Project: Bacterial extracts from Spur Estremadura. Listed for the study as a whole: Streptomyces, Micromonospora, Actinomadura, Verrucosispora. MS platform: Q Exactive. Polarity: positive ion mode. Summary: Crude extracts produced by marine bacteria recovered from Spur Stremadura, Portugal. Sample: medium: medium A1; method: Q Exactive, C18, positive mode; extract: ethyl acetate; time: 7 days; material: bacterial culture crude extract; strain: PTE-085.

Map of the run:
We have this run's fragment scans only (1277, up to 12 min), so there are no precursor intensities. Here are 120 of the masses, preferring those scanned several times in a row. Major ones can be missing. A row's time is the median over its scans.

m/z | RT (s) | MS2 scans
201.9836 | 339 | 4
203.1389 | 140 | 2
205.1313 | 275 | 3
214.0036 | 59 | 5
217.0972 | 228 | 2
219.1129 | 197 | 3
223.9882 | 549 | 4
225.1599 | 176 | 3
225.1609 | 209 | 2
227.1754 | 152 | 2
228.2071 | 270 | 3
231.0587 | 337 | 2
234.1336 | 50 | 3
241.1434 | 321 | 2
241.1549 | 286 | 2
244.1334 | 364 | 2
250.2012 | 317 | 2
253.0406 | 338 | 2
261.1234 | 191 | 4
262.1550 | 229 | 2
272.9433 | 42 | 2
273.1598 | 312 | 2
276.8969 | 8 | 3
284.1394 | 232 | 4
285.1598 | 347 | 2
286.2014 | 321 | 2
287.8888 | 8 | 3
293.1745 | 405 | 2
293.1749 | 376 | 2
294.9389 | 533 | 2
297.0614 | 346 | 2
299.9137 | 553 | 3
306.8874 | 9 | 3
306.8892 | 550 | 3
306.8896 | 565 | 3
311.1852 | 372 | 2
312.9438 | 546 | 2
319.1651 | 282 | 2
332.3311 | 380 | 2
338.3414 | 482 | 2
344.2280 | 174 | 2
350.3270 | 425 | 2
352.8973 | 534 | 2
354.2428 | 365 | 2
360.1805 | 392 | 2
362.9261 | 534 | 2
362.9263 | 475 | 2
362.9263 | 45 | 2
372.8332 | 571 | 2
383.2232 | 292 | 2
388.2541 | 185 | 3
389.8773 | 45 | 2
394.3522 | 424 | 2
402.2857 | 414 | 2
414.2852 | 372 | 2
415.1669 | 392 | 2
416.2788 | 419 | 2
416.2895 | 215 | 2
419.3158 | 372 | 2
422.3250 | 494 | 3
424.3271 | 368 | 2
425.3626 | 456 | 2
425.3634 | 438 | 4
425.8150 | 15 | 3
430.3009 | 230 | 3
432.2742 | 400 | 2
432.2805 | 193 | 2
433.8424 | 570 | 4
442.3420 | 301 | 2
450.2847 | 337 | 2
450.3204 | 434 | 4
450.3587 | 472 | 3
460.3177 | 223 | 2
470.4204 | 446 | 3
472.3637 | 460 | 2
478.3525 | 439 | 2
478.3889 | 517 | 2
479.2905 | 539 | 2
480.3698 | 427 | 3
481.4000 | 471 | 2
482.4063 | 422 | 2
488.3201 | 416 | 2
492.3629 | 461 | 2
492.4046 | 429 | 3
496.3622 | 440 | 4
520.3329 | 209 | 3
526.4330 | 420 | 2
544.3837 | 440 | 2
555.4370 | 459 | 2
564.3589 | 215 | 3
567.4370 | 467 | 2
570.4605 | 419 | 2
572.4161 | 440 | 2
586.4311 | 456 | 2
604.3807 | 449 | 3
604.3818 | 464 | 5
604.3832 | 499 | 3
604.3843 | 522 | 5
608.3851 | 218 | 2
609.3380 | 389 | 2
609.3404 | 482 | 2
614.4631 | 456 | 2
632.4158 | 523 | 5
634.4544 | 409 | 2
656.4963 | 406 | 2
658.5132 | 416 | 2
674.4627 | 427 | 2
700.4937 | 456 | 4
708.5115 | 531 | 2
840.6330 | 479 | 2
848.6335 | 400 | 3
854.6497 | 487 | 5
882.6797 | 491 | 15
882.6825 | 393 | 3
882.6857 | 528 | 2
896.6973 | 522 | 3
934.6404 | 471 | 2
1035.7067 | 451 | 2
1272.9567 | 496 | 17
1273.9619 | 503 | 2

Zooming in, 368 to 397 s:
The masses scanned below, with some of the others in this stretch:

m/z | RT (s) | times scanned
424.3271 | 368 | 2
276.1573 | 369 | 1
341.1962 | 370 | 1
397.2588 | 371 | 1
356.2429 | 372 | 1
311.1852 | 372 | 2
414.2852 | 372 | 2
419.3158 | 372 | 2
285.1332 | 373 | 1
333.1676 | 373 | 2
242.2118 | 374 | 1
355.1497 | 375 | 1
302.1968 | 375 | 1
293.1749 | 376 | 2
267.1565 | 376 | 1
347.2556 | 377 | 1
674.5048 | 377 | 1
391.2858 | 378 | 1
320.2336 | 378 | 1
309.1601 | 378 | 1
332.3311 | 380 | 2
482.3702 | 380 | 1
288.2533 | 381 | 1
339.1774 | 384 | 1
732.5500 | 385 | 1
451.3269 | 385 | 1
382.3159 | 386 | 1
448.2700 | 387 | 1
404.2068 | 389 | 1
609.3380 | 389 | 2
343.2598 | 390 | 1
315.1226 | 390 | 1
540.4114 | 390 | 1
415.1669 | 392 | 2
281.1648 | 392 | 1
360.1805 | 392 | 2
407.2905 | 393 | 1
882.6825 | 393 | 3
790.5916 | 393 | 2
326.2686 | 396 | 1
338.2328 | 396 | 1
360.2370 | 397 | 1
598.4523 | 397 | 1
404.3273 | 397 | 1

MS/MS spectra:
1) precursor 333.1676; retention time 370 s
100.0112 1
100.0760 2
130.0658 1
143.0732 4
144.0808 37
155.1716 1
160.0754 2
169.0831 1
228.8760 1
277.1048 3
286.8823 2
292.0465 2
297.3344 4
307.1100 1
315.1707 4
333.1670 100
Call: Ion formula probably C17H26NaO5+. This ion alone may not settle the call.

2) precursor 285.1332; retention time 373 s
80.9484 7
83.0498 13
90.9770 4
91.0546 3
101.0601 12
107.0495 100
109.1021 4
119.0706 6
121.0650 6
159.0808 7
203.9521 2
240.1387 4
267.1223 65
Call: C14H21O6+; most likely C14H20O6 as [M+H]+. No structure assigned. (p = 0.98). Class: Fatty Acyls.
Structure candidates for C14H20O6 [M+H]+, most likely first:
- O=C(CCc1ccc(O)cc1)OCC(CO)(CO)CO (in silico) 18%
- other 82%
Assigned peaks:
- 83.0498 C5H7O+
- 101.0601 C5H9O2+ (loss of C9H12O4)
- 107.0495 C7H7O+ (loss of C7H14O5)
- 119.0706 C5H11O3+ (loss of C9H10O3)
- 121.0650 C8H9O+ (loss of C6H12O5)
- 159.0808 C11H11O+
- 267.1223 C14H19O5+ (loss of H2O)

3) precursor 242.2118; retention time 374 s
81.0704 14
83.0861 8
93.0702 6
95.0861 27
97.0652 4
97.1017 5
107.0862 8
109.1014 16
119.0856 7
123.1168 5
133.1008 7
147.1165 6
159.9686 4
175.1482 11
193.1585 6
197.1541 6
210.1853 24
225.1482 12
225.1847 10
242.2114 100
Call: Composition C14H28NO2+; not identified further. (p = 1.00).
Assigned peaks:
- 81.0704 C6H9+ (loss of C8H19NO2)
- 83.0861 C6H11+ (loss of C8H17NO2)
- 93.0702 C7H9+
- 95.0861 C7H11+ (loss of C7H17NO2)
- 97.0652 C6H9O+ (loss of C8H19NO)
- 97.1017 C7H13+ (loss of C7H15NO2)
- 107.0862 C8H11+
- 109.1014 C8H13+ (loss of C6H15NO2)
- 119.0856 C9H11+
- 123.1168 C9H15+ (loss of C5H13NO2)
- 133.1008 C10H13+
- 147.1165 C11H15+
- 175.1482 C13H19+
- 193.1585 C13H21O+
- 197.1541 C12H21O2+ (loss of C2H7N)
- 210.1853 C13H24NO+ (loss of CH4O)
- 225.1847 C14H25O2+ (loss of NH3)
- 242.2114 C14H28NO2+ (precursor)

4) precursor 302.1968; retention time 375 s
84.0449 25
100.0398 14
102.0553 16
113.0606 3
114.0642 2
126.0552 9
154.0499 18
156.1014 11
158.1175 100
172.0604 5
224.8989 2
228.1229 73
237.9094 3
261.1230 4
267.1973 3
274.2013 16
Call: C15H28NO5+; most likely C15H27NO5 as [M+H]+. No structure assigned. (p = 0.88).
Assigned peaks:
- 84.0449 C4H6NO+
- 100.0398 C4H6NO2+
- 102.0553 C4H8NO2+
- 126.0552 C6H8NO2+ (loss of C9H20O3)
- 154.0499 C7H8NO3+
- 156.1014 C8H14NO2+ (loss of C7H14O3)
- 158.1175 C8H16NO2+ (loss of C7H12O3)
- 172.0604 C7H10NO4+ (loss of C8H18O)
- 228.1229 C11H18NO4+ (loss of C4H10O)
- 274.2013 C14H28NO4+ (loss of CO)

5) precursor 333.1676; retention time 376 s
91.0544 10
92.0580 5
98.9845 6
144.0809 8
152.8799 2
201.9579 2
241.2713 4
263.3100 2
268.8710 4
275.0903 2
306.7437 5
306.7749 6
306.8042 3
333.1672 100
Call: Ion formula probably C17H26NaO5+. This ion alone may not settle the call.

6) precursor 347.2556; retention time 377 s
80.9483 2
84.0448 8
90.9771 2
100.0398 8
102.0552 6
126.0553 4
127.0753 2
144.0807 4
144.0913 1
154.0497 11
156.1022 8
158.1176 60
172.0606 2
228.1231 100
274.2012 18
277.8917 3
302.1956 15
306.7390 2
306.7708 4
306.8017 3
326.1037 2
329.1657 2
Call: Ion formula probably C20H36NaO3+. This ion alone may not settle the call. Much of the strong signal is not assigned to this ion.

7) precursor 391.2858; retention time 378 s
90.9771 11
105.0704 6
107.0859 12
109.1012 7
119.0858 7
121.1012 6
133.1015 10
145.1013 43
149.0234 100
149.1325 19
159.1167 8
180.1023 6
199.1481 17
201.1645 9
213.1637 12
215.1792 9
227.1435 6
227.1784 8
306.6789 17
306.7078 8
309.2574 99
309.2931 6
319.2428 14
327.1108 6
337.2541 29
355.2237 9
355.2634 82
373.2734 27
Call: [M+H]+ of C24H38O4. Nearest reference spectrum 12-Ketolithocholic acid, CC(CCC(=O)O)C1CCC2C3CCC4CC(O)CCC4(C)C3CC(=O)C12C; the fit is partial, so an isomer is as likely. (Lipids and lipid-like molecules / Steroids and steroid derivatives).
Assigned peaks:
- 105.0704 C8H9+
- 107.0859 C8H11+
- 109.1012 C8H13+
- 119.0858 C9H11+
- 121.1012 C9H13+
- 133.1015 C10H13+
- 145.1013 C11H13+
- 149.0234 C8H5O3+
- 149.1325 C11H17+
- 159.1167 C12H15+
- 199.1481 C15H19+ (loss of C9H20O4)
- 201.1645 C15H21+ (loss of C9H18O4)
- 213.1637 C16H21+ (loss of C8H18O4)
- 215.1792 C16H23+ (loss of C8H16O4)
- 227.1784 C17H23+ (loss of C7H16O4)
- 309.2574 C23H33+
- 319.2428 C24H31+
- 337.2541 C24H33O+ (loss of 3 H2O)
- 355.2634 C24H35O2+ (loss of 2 H2O)
- 373.2734 C24H37O3+ (loss of H2O)

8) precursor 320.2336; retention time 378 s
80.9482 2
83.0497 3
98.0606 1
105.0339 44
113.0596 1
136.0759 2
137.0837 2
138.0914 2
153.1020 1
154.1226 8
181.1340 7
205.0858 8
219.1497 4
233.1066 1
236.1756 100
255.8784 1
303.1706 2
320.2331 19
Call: Ranked ion formulas (unconfirmed): C18H30N3O2+, score 0.74. Top candidate: [M+H]+ of C18H29N3O2. Under C18H30N3O2+: assigned ions: 236.1756 C13H22N3O+, 219.1497 C13H19N2O+, 181.1340 C10H17N2O+, 154.1226 C9H16NO+, 105.0339 C7H5O+. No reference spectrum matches.

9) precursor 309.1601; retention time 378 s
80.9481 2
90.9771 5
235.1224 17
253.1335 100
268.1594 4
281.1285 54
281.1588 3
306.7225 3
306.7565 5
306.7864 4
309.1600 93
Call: C19H21N2O2+; most likely C19H20N2O2 as [M+H]+. No structure assigned. (p = 0.96).
Structure candidates for C19H20N2O2 [M+H]+, most likely first:
- CCOC(=O)Cc1c(-c2ccc(C)cc2)nc2ccc(C)cn12 46%
- CCC12CCC(=O)Nc3ccccc3-c3ccn(c31)C(=O)CC2 19%
- other 35%
Assigned peaks:
- 235.1224 C16H15N2+ (loss of C3H6O2)
- 253.1335 C16H17N2O+ (loss of C3H4O)
- 281.1285 C17H17N2O2+ (loss of C2H4)
- 309.1600 C19H21N2O2+ (precursor)

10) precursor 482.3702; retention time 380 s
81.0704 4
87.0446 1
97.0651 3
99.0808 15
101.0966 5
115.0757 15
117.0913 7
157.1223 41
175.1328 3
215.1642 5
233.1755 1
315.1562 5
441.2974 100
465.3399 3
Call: C24H52NO8+; most likely C24H48O8 as [M+NH4]+. No structure assigned. Much of the strong signal is not assigned to this ion.

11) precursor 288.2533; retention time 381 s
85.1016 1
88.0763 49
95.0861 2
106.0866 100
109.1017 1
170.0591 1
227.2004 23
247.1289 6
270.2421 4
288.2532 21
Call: Lauryl diethanolamide, CCCCCCCCCCCC(=O)N(CCO)CCO or a close isomer (C16H33NO3, [M+H]+). (p = 0.99). Class: Fatty Acyls.
Structure candidates for C16H33NO3 [M+H]+, most likely first:
- Lauryl diethanolamide, CCCCCCCCCCCC(=O)N(CCO)CCO 16%
- other 84%
Assigned peaks:
- 88.0763 C4H10NO+
- 106.0866 C4H12NO2+ (loss of C12H22O)
- 227.2004 C14H27O2+ (loss of C2H7NO)
- 270.2421 C16H32NO2+ (loss of H2O)
- 288.2532 C16H34NO3+ (precursor)

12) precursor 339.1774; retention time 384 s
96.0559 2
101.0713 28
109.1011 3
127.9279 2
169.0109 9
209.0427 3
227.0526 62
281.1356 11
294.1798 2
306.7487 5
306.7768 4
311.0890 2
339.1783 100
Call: C16H28NaO6+; most likely C16H28O6 as [M+Na]+. No structure assigned. (p = 0.88).
Assigned peaks:
- 109.1011 C8H13+
- 169.0109 C5H6NaO5+ (loss of C11H22O)
- 209.0427 C8H10NaO5+ (loss of C8H18O)
- 227.0526 C8H12NaO6+ (loss of C8H16)
- 281.1356 C13H22NaO5+ (loss of C3H6O)
- 339.1783 C16H28NaO6+ (precursor)

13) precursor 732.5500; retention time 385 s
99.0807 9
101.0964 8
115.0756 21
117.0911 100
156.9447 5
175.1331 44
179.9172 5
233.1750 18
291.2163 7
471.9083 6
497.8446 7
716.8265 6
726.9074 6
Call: Likely PPG (12), CC(O)COC(C)COC(C)COC(C)COC(C)COC(C)COC(C)COC(C)COC(C)COC(C)COC(C)COC(C)CO (C36H74O13, [M+NH4]+). (p = 0.88). Class: Organooxygen compounds.
Structure candidates for C36H74O13 [M+NH4]+, most likely first:
- PPG (12), CC(O)COC(C)COC(C)COC(C)COC(C)COC(C)COC(C)COC(C)COC(C)COC(C)COC(C)COC(C)CO 88%
- other 12%
Assigned peaks:
- 99.0807 C6H11O+
- 101.0964 C6H13O+
- 115.0756 C6H11O2+
- 117.0911 C6H13O2+
- 175.1331 C9H19O3+
- 233.1750 C12H25O4+
- 291.2163 C15H31O5+

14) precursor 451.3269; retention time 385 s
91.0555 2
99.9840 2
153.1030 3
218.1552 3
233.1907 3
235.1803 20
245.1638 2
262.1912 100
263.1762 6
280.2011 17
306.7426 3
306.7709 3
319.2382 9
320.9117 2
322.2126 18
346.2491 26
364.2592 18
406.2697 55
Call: Precursor loses C2H7N to 406.2697. Ranked ion formulas (unconfirmed): C24H43N4O4+, score 0.19. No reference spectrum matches.

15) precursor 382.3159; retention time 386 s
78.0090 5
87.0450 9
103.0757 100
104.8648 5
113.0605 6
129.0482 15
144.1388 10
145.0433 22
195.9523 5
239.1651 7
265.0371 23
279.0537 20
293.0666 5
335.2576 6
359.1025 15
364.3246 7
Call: C19H44NO6+; most likely C19H40O6 as [M+NH4]+. No structure assigned. (p = 0.91). Class: Organooxygen compounds. A better scan would help confirm this.
Assigned peaks:
- 87.0450 C4H7O2+
- 103.0757 C5H11O2+
- 113.0605 C6H9O2+

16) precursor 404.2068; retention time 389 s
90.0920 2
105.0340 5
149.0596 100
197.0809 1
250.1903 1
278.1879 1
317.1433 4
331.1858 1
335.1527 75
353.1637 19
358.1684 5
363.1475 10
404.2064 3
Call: Ion formula probably C22H30NO6+. (p = 0.70).
Assigned peaks:
- 105.0340 C7H5O+
- 149.0596 C9H9O2+
- 335.1527 C21H21NO3+•
- 353.1637 C21H23NO4+•
- 404.2064 C22H30NO6+ (precursor)

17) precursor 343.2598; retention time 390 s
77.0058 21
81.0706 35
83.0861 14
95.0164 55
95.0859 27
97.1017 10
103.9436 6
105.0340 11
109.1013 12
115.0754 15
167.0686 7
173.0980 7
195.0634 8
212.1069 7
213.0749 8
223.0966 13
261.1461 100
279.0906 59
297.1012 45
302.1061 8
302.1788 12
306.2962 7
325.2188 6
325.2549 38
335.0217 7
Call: By mass alone: 109.1013 C8H13+, 97.1017 C7H13+, 95.0859 C7H11+, 83.0861 C6H11+, 81.0706 C6H9+. Formula: undetermined. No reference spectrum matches.

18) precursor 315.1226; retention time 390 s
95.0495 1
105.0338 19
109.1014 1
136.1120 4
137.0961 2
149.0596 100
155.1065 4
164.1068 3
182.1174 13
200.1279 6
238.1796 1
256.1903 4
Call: Likely Diethylene glycol dibenzoate, O=C(OCCOCCOC(=O)c1ccccc1)c1ccccc1 (C18H18O5, [M+H]+). (p = 0.84).
Structure candidates for C18H18O5 [M+H]+, most likely first:
- Diethylene glycol dibenzoate, O=C(OCCOCCOC(=O)c1ccccc1)c1ccccc1 84%
- other 16%
Assigned peaks:
- 105.0338 C7H5O+ benzoyl
- 149.0596 C9H9O2+ (loss of C9H10O3)

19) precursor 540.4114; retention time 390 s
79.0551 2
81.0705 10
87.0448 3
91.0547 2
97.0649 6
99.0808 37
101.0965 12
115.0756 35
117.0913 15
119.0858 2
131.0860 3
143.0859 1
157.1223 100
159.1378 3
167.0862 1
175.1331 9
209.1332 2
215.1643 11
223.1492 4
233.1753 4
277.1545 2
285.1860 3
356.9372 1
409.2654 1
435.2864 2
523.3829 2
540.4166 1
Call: C27H58NO9+; most likely C27H54O9 as [M+NH4]+. No structure assigned. (p = 0.97). Class: Organooxygen compounds.
Structure candidates for C27H54O9 [M+NH4]+, most likely first:
- C=CCOCC(C)OCC(C)OCC(C)OCC(C)OCC(C)OCC(C)OCC(C)OCC(C)O (in silico) 20%
- other 80%
Assigned peaks:
- 81.0705 C6H9+
- 97.0649 C6H9O+
- 99.0808 C6H11O+
- 101.0965 C6H13O+
- 115.0756 C6H11O2+
- 117.0913 C6H13O2+
- 157.1223 C9H17O2+
- 175.1331 C9H19O3+
- 215.1643 C12H23O3+
- 233.1753 C12H25O4+
- 540.4166 C27H58NO9+ (precursor)

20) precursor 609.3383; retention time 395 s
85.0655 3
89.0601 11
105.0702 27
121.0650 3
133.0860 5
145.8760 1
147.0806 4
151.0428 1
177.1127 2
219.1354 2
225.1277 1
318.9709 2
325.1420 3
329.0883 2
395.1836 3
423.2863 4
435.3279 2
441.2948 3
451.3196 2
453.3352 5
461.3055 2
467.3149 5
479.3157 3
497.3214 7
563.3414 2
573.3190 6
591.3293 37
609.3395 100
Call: Precursor loses H2O to 591.3293, 2 H2O to 573.3190. By mass alone: 105.0702 C8H9+, 89.0601 C4H9O2+, 85.0655 C5H9O+. Commonly read as 89.0601 (polyethylene glycol unit), though other structures fit. Ranked ion formulas (unconfirmed): C31H49N2O10+, score 0.45; C34H50NaO8+, score 0.30. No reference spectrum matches.

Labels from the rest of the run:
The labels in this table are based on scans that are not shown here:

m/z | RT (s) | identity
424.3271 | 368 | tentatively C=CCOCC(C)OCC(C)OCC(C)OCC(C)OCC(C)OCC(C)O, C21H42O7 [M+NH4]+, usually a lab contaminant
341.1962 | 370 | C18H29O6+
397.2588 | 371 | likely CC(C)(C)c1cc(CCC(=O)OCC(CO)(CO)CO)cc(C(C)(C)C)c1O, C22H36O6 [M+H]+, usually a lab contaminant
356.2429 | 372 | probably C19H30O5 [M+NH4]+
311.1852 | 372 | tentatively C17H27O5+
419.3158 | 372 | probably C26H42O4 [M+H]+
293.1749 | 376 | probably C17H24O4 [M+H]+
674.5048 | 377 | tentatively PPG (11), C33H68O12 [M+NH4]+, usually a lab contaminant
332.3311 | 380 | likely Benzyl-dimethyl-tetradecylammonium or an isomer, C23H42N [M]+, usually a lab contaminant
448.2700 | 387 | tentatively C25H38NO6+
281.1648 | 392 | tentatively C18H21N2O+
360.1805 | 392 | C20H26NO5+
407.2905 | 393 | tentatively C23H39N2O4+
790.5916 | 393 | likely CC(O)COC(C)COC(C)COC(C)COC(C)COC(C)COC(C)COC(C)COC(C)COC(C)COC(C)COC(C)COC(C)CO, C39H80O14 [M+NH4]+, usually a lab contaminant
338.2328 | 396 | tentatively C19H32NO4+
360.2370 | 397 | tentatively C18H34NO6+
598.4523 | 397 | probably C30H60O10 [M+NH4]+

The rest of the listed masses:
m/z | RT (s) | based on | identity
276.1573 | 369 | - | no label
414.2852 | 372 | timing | probably [M+NH4]+ of the molecule that gives 397.2588 (C22H36O6), usually a lab contaminant
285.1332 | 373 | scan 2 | probably C14H20O6 [M+H]+
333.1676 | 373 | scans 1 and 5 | tentatively C17H26NaO5+
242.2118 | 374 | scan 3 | C14H28NO2+
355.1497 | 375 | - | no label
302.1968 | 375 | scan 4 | probably C15H27NO5 [M+H]+
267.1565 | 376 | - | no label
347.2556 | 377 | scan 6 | tentatively C20H36NaO3+ (the spectrum may be mixed)
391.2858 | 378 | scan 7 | tentatively 12-Ketolithocholic acid or an isomer, C24H38O4 [M+H]+
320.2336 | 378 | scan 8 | no label
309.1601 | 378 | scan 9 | probably C19H20N2O2 [M+H]+
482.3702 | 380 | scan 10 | probably C24H48O8 [M+NH4]+ (the spectrum may be mixed)
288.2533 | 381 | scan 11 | Lauryl diethanolamide or an isomer, C16H33NO3 [M+H]+, usually a lab contaminant
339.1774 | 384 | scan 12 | probably C16H28O6 [M+Na]+
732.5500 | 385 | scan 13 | likely PPG (12), C36H74O13 [M+NH4]+, usually a lab contaminant
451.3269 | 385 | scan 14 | no label
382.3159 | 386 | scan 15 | probably C19H40O6 [M+NH4]+
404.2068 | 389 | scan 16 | tentatively C22H30NO6+
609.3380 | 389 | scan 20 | no label
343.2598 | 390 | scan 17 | no label
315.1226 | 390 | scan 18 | likely Diethylene glycol dibenzoate, C18H18O5 [M+H]+, usually a lab contaminant
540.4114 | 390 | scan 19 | probably C27H54O9 [M+NH4]+
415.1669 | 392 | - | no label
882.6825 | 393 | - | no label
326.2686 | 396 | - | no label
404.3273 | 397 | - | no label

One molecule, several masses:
- At 371 s, 2 masses probably come from one molecule, likely CC(C)(C)c1cc(CCC(=O)OCC(CO)(CO)CO)cc(C(C)(C)C)c1O (C22H36O6), usually a lab contaminant: 397.2588 [M+H]+ and 414.2852 [M+NH4]+.